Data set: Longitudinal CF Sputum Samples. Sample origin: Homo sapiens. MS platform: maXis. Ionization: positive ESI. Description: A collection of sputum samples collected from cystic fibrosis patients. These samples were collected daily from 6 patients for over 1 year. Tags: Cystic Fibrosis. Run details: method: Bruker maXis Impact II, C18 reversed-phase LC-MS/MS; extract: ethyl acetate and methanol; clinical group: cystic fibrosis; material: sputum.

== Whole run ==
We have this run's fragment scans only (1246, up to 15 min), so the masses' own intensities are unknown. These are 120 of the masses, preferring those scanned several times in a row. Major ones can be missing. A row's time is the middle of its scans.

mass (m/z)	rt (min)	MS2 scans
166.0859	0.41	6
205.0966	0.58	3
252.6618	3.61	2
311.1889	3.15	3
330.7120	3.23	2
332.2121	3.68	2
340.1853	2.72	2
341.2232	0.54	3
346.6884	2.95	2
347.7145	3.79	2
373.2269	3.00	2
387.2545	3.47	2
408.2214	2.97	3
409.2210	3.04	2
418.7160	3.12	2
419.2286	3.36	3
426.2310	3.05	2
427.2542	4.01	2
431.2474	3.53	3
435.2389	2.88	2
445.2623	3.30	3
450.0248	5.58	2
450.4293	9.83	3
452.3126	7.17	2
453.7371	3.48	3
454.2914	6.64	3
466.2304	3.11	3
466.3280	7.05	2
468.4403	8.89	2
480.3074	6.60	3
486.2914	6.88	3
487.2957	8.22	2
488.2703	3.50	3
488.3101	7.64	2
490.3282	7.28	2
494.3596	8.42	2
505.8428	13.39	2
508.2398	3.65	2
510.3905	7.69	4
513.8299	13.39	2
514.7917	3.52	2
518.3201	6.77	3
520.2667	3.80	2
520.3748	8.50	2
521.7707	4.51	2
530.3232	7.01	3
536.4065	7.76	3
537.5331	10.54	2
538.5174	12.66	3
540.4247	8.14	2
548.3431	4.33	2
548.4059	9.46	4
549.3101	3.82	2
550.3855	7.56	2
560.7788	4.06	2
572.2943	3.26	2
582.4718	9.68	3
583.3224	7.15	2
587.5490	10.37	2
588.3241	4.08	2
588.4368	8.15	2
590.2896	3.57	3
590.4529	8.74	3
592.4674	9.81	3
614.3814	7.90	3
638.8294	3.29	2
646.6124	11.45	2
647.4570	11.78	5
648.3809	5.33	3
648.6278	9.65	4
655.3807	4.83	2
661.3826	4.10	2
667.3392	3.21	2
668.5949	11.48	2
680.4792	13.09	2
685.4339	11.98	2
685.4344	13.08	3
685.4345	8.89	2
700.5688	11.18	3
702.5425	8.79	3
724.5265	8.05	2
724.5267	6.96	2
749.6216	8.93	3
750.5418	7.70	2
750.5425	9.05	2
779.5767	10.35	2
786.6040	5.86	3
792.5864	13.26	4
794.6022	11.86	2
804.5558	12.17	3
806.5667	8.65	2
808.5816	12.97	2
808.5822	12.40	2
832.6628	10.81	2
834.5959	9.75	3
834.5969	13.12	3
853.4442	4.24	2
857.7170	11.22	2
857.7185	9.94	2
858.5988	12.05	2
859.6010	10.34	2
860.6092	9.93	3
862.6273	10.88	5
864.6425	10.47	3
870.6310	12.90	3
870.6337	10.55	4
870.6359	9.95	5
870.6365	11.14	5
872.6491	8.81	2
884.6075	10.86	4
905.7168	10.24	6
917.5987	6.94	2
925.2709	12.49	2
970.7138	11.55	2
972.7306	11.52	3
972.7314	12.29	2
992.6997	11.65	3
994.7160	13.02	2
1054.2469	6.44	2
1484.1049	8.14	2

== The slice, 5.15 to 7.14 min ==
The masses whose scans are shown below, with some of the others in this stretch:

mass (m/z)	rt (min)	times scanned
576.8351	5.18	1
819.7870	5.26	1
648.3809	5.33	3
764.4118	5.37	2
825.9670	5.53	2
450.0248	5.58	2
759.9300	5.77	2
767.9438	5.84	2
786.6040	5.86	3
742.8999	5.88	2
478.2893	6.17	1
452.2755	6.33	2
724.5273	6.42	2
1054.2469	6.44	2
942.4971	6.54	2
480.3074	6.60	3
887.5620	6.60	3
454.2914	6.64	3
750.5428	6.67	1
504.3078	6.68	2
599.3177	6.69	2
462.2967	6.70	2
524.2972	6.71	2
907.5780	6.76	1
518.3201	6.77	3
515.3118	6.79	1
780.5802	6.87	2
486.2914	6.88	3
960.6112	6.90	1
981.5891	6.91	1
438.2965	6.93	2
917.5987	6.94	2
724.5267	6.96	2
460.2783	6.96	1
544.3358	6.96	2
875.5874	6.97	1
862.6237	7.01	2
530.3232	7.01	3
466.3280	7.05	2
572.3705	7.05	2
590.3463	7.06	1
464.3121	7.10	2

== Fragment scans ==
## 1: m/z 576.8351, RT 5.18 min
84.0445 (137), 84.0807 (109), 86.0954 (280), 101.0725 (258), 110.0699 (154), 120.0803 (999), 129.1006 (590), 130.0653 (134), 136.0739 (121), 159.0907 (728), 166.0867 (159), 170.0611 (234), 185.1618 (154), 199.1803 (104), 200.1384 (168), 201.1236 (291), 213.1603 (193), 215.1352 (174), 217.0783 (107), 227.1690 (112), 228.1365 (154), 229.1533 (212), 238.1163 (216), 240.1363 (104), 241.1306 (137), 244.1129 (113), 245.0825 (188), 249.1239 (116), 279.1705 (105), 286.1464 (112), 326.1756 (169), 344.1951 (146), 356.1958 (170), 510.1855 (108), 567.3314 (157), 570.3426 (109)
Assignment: Small ions: 159.0907 C10H11N2+, 130.0653 C9H8N+, 120.0803 C8H10N+, 84.0807 C5H10N+, 84.0445 C4H6NO+. Often a marker: 159.0907 (tryptophan immonium), 120.0803 (phenylalanine immonium); isomers are possible.

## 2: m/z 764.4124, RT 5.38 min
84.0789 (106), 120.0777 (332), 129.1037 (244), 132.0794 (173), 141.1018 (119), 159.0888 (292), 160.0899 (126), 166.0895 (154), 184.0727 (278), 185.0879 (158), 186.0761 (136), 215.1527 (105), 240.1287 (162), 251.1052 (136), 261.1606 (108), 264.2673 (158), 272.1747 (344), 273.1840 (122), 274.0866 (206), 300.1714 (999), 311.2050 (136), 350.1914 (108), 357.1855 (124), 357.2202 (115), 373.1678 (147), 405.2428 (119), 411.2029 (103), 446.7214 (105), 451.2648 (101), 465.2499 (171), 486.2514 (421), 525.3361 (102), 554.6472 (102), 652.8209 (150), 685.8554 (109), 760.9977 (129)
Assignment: Ion formula probably C43H54N7O6+. Confidence 0.64.
Fragment ions:
486.2514 = C33H32N3O+
451.2648 = C21H35N6O5+
405.2428 = C16H33N6O6+
373.1678 = C27H21N2+
357.2202 = C26H29O+
357.1855 = C14H25N6O5+
350.1914 = C15H24N7O3+
300.1714 = C19H24O3+•
273.1840 = C18H25O2+
272.1747 = C16H22N3O+
264.2673 = C18H34N+
251.1052 = C17H15O2+
240.1287 = C6H18N5O5+
215.1527 = C14H19N2+
141.1018 = C7H13N2O+
132.0794 = C9H10N+
Chance of each structure for C43H53N7O6 [M+H]+:
CC(C)CC(NC(=O)C(CC(C)C)NC(=O)C(Cc1c[nH]c2ccccc12)NC(=O)C(Cc1ccccc1)NC(=O)C(N)Cc1c[nH]c2ccccc12)C(=O)O 0.11
CCC(C)C(NC(=O)C(N)Cc1c[nH]c2ccccc12)C(=O)NC(Cc1c[nH]c2ccccc12)C(=O)NC(CC(C)C)C(=O)NC(Cc1ccccc1)C(=O)O (in silico) 0.04
CCC(C)C(NC(=O)C(N)Cc1c[nH]c2ccccc12)C(=O)NC(Cc1ccccc1)C(=O)NC(CC(C)C)C(=O)NC(Cc1c[nH]c2ccccc12)C(=O)O (in silico) 0.03
none of these 0.82

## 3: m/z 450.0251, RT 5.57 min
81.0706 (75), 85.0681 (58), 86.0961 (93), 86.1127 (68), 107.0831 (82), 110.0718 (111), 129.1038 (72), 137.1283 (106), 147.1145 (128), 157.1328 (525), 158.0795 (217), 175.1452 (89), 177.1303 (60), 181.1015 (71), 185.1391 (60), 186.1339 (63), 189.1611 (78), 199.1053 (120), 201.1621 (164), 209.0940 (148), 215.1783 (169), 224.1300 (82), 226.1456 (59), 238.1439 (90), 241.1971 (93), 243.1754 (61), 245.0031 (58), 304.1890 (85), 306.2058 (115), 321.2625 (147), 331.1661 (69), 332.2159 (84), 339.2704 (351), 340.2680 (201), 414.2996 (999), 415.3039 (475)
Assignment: Small ions: 157.1328 C8H17N2O+, 86.0961 C5H12N+.

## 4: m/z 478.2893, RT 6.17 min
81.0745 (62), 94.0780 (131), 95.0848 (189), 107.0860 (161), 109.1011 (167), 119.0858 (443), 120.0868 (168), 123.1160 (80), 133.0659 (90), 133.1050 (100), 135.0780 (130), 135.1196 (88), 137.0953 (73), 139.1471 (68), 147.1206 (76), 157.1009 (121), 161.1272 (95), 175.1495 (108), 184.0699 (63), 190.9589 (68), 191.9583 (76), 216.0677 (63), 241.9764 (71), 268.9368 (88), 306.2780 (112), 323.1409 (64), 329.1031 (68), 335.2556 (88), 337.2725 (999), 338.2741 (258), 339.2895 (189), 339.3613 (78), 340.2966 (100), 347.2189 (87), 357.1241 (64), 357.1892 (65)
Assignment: Ion formula probably C23H45NO7P+. This scan alone may not settle the call. Confidence 0.85.
Fragment ions:
339.2895 = C21H39O3+ loss of C2H6NO4P
337.2725 = C21H37O3+ loss of C2H8NO4P
335.2556 = C21H35O3+
306.2780 = C20H36NO+ loss of C3H9O6P
157.1009 = C12H13+
139.1471 = C10H19+
137.0953 = C9H13O+
123.1160 = C9H15+
119.0858 = C9H11+
109.1011 = C8H13+
107.0860 = C8H11+
95.0848 = C7H11+

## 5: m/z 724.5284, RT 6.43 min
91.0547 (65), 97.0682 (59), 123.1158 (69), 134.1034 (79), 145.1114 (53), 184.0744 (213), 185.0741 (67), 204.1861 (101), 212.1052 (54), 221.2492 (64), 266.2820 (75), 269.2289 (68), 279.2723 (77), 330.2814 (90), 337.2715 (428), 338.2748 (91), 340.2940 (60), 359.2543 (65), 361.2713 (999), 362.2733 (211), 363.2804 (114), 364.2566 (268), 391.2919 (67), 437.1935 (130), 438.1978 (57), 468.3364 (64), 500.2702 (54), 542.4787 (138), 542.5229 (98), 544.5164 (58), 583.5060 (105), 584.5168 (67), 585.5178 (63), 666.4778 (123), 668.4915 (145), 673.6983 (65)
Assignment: Composition C41H75NO7P+; not identified further. Confidence 0.97. Class: Glycerophospholipids. This scan alone may not settle the call.
Fragment ions:
584.5168 = C35H71NO3P+ loss of C6H4O4
583.5060 = C39H67O3+ loss of C2H8NO4P
361.2713 = C23H37O3+
337.2715 = C21H37O3+
123.1158 = C9H15+
91.0547 = C7H7+

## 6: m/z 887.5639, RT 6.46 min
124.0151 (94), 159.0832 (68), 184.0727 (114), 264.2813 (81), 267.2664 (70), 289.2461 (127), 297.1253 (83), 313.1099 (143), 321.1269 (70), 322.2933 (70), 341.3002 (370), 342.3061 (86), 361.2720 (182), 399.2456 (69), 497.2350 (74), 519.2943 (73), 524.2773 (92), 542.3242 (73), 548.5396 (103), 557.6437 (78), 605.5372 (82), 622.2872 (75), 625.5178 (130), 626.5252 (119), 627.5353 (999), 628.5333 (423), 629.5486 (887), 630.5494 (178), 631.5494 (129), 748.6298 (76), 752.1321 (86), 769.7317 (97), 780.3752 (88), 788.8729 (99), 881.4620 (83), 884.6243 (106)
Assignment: Ion formula probably C47H84O13P+.

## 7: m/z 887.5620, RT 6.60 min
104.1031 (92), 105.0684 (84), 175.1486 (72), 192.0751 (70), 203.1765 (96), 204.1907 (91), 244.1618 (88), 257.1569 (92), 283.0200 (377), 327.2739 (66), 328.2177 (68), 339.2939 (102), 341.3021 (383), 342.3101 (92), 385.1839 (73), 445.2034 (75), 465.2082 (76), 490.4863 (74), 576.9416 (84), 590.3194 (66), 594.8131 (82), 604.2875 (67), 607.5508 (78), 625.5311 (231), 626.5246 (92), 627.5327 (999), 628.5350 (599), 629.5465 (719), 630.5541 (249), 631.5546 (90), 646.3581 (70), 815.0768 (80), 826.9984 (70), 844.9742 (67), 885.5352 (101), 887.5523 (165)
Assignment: Likely the lipid PI 38:4 (C47H83O13P, [M+H]+). Confidence 0.74.
Fragment ions:
887.5523 = precursor
630.5541 = C41H74O4+•
629.5465 = C41H73O4+
627.5327 = C41H71O4+
465.2082 = C17H38O12P+
385.1839 = C19H29O8+
283.0200 = C8H12O9P+

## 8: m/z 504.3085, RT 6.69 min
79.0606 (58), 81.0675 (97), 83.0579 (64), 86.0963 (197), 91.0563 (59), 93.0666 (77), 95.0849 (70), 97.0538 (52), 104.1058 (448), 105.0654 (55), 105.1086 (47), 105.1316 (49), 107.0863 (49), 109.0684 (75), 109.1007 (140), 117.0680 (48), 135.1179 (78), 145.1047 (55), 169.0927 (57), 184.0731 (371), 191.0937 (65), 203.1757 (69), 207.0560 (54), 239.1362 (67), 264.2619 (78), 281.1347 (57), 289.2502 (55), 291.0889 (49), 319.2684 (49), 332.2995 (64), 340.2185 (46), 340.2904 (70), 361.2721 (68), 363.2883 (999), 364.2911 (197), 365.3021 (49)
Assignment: Composition C25H47NO7P+; not identified further. This scan alone may not settle the call. Confidence 0.97.
Fragment ions:
363.2883 = C23H39O3+ loss of C2H8NO4P
361.2721 = C23H37O3+
109.1007 = C8H13+
104.1058 = C5H14NO+
95.0849 = C7H11+
86.0963 = C5H12N+

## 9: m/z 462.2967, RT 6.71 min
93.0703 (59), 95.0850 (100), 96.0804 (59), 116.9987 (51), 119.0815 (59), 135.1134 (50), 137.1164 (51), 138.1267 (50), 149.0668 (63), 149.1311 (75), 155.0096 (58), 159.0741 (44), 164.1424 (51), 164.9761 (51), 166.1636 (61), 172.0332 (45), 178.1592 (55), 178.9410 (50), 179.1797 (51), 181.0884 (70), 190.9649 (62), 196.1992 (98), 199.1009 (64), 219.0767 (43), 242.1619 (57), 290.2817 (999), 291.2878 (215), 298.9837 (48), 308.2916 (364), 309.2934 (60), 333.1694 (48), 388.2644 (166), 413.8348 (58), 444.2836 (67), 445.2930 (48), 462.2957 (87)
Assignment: Composition C23H45NO6P+; not identified further.

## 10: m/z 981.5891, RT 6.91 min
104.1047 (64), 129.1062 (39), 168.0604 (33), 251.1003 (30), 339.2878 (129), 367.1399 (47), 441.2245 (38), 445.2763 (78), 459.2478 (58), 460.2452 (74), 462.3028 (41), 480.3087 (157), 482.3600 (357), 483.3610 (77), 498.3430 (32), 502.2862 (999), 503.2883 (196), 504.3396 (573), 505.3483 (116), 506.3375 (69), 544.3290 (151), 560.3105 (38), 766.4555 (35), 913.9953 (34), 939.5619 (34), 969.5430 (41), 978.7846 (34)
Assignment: Lipid LPE 18:1 (C23H46NO7P, [2M+Na]+); chains and positions are not fixed. Another ion of the same compound would help confirm this. Confidence 0.90.
Fragment ions:
504.3396 = C24H52NNaO6P+

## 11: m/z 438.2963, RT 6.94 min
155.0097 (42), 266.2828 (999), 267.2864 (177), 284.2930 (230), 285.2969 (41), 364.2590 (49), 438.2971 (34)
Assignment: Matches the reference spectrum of LPE O-16:1: C21H44NO6P, ion [M+H]+. Double-bond position and branching are not determined.
Fragment ions:
438.2971 = precursor
364.2590 = C18H39NO4P+ loss of C3H6O2
284.2930 = C18H38NO+ loss of C3H7O5P
266.2828 = C18H36N+ loss of C3H9O6P
155.0097 = C3H8O5P+

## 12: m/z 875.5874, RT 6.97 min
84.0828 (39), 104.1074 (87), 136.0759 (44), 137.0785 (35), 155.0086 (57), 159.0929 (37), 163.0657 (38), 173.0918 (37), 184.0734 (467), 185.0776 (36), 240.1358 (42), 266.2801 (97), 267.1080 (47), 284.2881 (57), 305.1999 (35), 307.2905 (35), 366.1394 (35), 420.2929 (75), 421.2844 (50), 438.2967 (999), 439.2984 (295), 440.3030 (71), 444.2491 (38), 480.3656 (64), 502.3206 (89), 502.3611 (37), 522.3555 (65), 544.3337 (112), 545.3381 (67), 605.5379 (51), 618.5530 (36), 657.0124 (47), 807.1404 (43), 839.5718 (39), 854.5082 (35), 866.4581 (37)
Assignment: Comes out with scan 11, and the two masses fit one molecule, C21H44NO6P, as [M+H]+ there and [2M+H]+ here. Likely the lipid LPE O-16:1 (C21H44NO6P, [2M+H]+). Another ion of the same compound would help confirm this. Confidence 0.75.
Fragment ions:
522.3555 = C26H53NO7P+
480.3656 = C28H50NO5+
438.2967 = C21H45NO6P+
240.1358 = C9H23NO4P+
155.0086 = C5H3N2O4+
136.0759 = C8H10NO+
104.1074 = C5H14NO+

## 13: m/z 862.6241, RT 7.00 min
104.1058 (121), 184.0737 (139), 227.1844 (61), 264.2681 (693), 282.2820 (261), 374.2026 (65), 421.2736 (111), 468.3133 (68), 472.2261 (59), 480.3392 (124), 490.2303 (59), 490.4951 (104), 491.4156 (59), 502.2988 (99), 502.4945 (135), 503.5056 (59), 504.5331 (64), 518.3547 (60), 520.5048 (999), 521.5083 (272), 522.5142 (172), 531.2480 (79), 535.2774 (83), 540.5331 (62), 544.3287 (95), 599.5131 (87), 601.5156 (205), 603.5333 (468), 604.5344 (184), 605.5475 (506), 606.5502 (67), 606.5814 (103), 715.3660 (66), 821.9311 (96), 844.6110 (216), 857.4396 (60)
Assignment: Composition C46H88NO13+; not identified further. Confidence 0.99. Class: Sphingolipids.
Fragment ions:
844.6110 = C46H86NO12+ loss of H2O
606.5814 = C39H76NO3+
605.5475 = C39H73O4+
603.5333 = C39H71O4+
544.3287 = C24H50NO12+
540.5331 = C34H70NO3+
502.4945 = C34H64NO+
502.2988 = C25H44NO9+
490.4951 = C33H64NO+
468.3133 = C22H46NO9+
421.2736 = C28H37O3+
264.2681 = C18H34N+
104.1058 = C5H14NO+

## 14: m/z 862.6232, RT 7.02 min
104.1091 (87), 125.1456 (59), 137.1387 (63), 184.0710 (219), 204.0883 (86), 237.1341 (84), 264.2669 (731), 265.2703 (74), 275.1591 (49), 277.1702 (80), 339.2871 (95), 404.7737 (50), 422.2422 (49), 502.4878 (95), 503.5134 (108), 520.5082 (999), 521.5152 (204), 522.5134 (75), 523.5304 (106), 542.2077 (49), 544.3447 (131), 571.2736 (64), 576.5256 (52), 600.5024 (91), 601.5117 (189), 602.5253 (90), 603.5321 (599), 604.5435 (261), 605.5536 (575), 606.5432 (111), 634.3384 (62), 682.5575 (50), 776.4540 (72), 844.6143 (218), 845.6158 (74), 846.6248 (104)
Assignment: Likely the lipid Hex2Cer 34:1;O2 (C46H87NO13, [M+H]+). This scan alone may not settle the call. Confidence 0.74.
Fragment ions:
844.6143 = C46H86NO12+ loss of H2O
682.5575 = C40H76NO7+ loss of C6H12O6
606.5432 = C38H72NO4+
603.5321 = C39H71O4+
544.3447 = C28H50NO9+
520.5082 = C34H66NO2+
339.2871 = C21H39O3+
264.2669 = C18H34N+

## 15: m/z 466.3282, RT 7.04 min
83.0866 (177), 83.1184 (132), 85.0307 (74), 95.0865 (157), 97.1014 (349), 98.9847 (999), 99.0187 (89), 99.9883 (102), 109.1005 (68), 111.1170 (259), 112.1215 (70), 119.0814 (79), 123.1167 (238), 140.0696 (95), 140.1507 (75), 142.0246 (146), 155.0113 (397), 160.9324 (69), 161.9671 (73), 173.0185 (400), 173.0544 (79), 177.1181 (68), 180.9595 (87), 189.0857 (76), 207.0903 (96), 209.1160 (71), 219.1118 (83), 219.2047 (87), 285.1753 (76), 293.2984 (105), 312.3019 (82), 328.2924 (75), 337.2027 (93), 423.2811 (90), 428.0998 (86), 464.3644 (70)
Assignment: Ion formula probably C23H49NO6P+. Confidence 0.80.
Fragment ions:
209.1160 = C12H17O3+
140.0696 = C7H10NO2+
123.1167 = C9H15+
111.1170 = C8H15+
109.1005 = C8H13+
98.9847 = H4O4P+
97.1014 = C7H13+

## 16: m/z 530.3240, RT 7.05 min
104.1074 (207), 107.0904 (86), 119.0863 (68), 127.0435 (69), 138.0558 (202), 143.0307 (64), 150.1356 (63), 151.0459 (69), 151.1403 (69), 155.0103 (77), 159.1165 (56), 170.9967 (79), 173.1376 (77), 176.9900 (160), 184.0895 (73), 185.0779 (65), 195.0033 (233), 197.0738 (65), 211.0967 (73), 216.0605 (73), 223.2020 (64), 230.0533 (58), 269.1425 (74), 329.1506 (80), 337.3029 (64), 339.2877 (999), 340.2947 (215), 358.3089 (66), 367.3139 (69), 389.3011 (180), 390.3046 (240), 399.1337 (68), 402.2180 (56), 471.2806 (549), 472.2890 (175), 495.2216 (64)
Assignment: A weak lead: LPE 22:4, C27H48NO7P, [M+H]+. This scan alone may not settle the call. Confidence 0.59.
Fragment ions:
358.3089 = C24H40NO+ loss of C3H9O6P
339.2877 = C21H39O3+ loss of C6H10NO4P
329.1506 = C16H26O5P+
211.0967 = C11H15O4+
159.1165 = C12H15+
155.0103 = C3H8O5P+
104.1074 = C5H14NO+

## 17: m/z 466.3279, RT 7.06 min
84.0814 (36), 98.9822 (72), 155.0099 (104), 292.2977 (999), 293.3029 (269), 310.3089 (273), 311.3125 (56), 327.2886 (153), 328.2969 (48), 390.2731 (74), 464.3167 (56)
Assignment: Likely the lipid LPE O-18:1 (C23H48NO6P, [M+H]+). Confidence 0.87.
Fragment ions:
327.2886 = C20H39O3+ loss of C3H10NO3P
310.3089 = C20H40NO+ loss of C3H9O5P
292.2977 = C20H38N+
155.0099 = C3H8O5P+

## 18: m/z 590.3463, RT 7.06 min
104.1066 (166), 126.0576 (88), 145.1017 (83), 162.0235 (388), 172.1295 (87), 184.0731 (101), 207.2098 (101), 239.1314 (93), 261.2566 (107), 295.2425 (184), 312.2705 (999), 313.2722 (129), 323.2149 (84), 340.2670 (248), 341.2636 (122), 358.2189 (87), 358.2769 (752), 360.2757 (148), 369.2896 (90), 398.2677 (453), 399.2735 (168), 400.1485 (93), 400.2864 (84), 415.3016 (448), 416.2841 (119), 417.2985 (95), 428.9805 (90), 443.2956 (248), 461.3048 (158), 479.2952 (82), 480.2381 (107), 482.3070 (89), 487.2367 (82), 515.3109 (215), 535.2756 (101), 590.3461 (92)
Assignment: Ion C28H52N3O8S+, likely [M+H]+ of C28H51N3O8S; structure open. This scan alone may not settle the call. Confidence 0.84.
Fragment ions:
590.3461 = precursor
480.2381 = C25H38NO6S+
461.3048 = C26H43N3O2S+•
443.2956 = C26H41N3OS+•
417.2985 = C26H41O4+
416.2841 = C25H40N2OS+•
415.3016 = C27H43OS+
400.2864 = C22H42NO3S+ loss of C6H10N2O5
360.2757 = C22H36N2O2+•
358.2769 = C20H40NO2S+
340.2670 = C20H38NOS+
323.2149 = C18H31N2OS+
312.2705 = C19H38NS+
261.2566 = C19H33+
207.2098 = C15H27+
162.0235 = C8H6N2S+•
145.1017 = C11H13+
104.1066 = C5H14NO+

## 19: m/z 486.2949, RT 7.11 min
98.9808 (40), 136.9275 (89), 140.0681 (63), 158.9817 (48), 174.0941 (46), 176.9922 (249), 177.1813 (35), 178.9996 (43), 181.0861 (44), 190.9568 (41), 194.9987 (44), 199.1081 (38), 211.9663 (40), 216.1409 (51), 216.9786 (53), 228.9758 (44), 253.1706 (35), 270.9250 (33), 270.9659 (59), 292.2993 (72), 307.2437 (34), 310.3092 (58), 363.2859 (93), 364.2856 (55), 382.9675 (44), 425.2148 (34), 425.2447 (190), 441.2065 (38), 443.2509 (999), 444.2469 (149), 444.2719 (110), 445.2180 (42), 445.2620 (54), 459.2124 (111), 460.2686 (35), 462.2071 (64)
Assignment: Ion C23H46NNaO6P+, likely [M+Na]+ of C23H46NO6P; structure open. Confidence 0.73.
Fragment ions:
444.2469 = C20H40NNaO6P+ loss of C3H6
443.2509 = C21H41NaO6P+ loss of C2H5N
363.2859 = C21H40NaO3+ loss of C2H6NO3P
310.3092 = C20H40NO+ loss of C3H6NaO5P
292.2993 = C20H38N+ loss of C3H8NaO6P
181.0861 = C10H13O3+
176.9922 = C3H7NaO5P+
158.9817 = C3H5NaO4P+
140.0681 = C5H11NNaO2+

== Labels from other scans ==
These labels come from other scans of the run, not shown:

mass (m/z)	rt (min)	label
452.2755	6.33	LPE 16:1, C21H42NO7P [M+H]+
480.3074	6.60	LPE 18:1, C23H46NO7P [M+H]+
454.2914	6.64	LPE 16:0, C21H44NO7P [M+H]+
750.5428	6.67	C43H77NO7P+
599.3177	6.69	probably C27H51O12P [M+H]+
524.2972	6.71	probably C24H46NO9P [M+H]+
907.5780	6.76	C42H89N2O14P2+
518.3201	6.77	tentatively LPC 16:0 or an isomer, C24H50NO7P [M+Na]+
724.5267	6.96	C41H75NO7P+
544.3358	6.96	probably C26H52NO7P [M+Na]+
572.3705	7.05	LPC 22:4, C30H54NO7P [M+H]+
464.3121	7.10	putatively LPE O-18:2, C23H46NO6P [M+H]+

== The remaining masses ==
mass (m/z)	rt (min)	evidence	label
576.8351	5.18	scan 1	unassigned
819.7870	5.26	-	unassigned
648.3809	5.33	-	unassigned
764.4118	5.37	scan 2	tentatively C43H54N7O6+
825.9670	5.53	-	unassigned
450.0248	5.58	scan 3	unassigned
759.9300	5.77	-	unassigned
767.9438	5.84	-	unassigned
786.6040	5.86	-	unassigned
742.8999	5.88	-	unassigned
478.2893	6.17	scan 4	tentatively C23H45NO7P+
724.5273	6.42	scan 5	probably C41H75NO7P+
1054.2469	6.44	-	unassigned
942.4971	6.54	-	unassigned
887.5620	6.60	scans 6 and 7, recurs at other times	likely PI 38:4, C47H83O13P [M+H]+ (perhaps background, or a peak's tail)
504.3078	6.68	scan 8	probably C25H47NO7P+
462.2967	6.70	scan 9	probably C23H45NO6P+
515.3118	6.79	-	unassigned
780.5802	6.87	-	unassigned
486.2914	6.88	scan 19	probably C23H46NO6P [M+Na]+
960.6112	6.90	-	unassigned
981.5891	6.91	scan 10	likely LPE 18:1, C23H46NO7P [2M+Na]+
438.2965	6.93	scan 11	putatively LPE O-16:1, C21H44NO6P [M+H]+
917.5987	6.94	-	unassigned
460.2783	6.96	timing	probably [M+Na]+ of the molecule that gives 438.2965 (putatively LPE O-16:1)
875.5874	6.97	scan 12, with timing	probably [2M+H]+ of the molecule that gives 438.2965 (putatively LPE O-16:1)
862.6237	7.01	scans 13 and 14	likely Hex2Cer 34:1;O2, C46H87NO13 [M+H]+
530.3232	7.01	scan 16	tentatively LPE 22:4, C27H48NO7P [M+H]+
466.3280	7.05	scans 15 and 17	likely LPE O-18:1, C23H48NO6P [M+H]+
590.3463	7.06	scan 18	probably C28H51N3O8S [M+H]+

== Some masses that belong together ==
- At 6.93 min, 3 masses probably come from one molecule, putatively LPE O-16:1 (C21H44NO6P): 438.2965 [M+H]+, 460.2783 [M+Na]+ and 875.5874 [2M+H]+.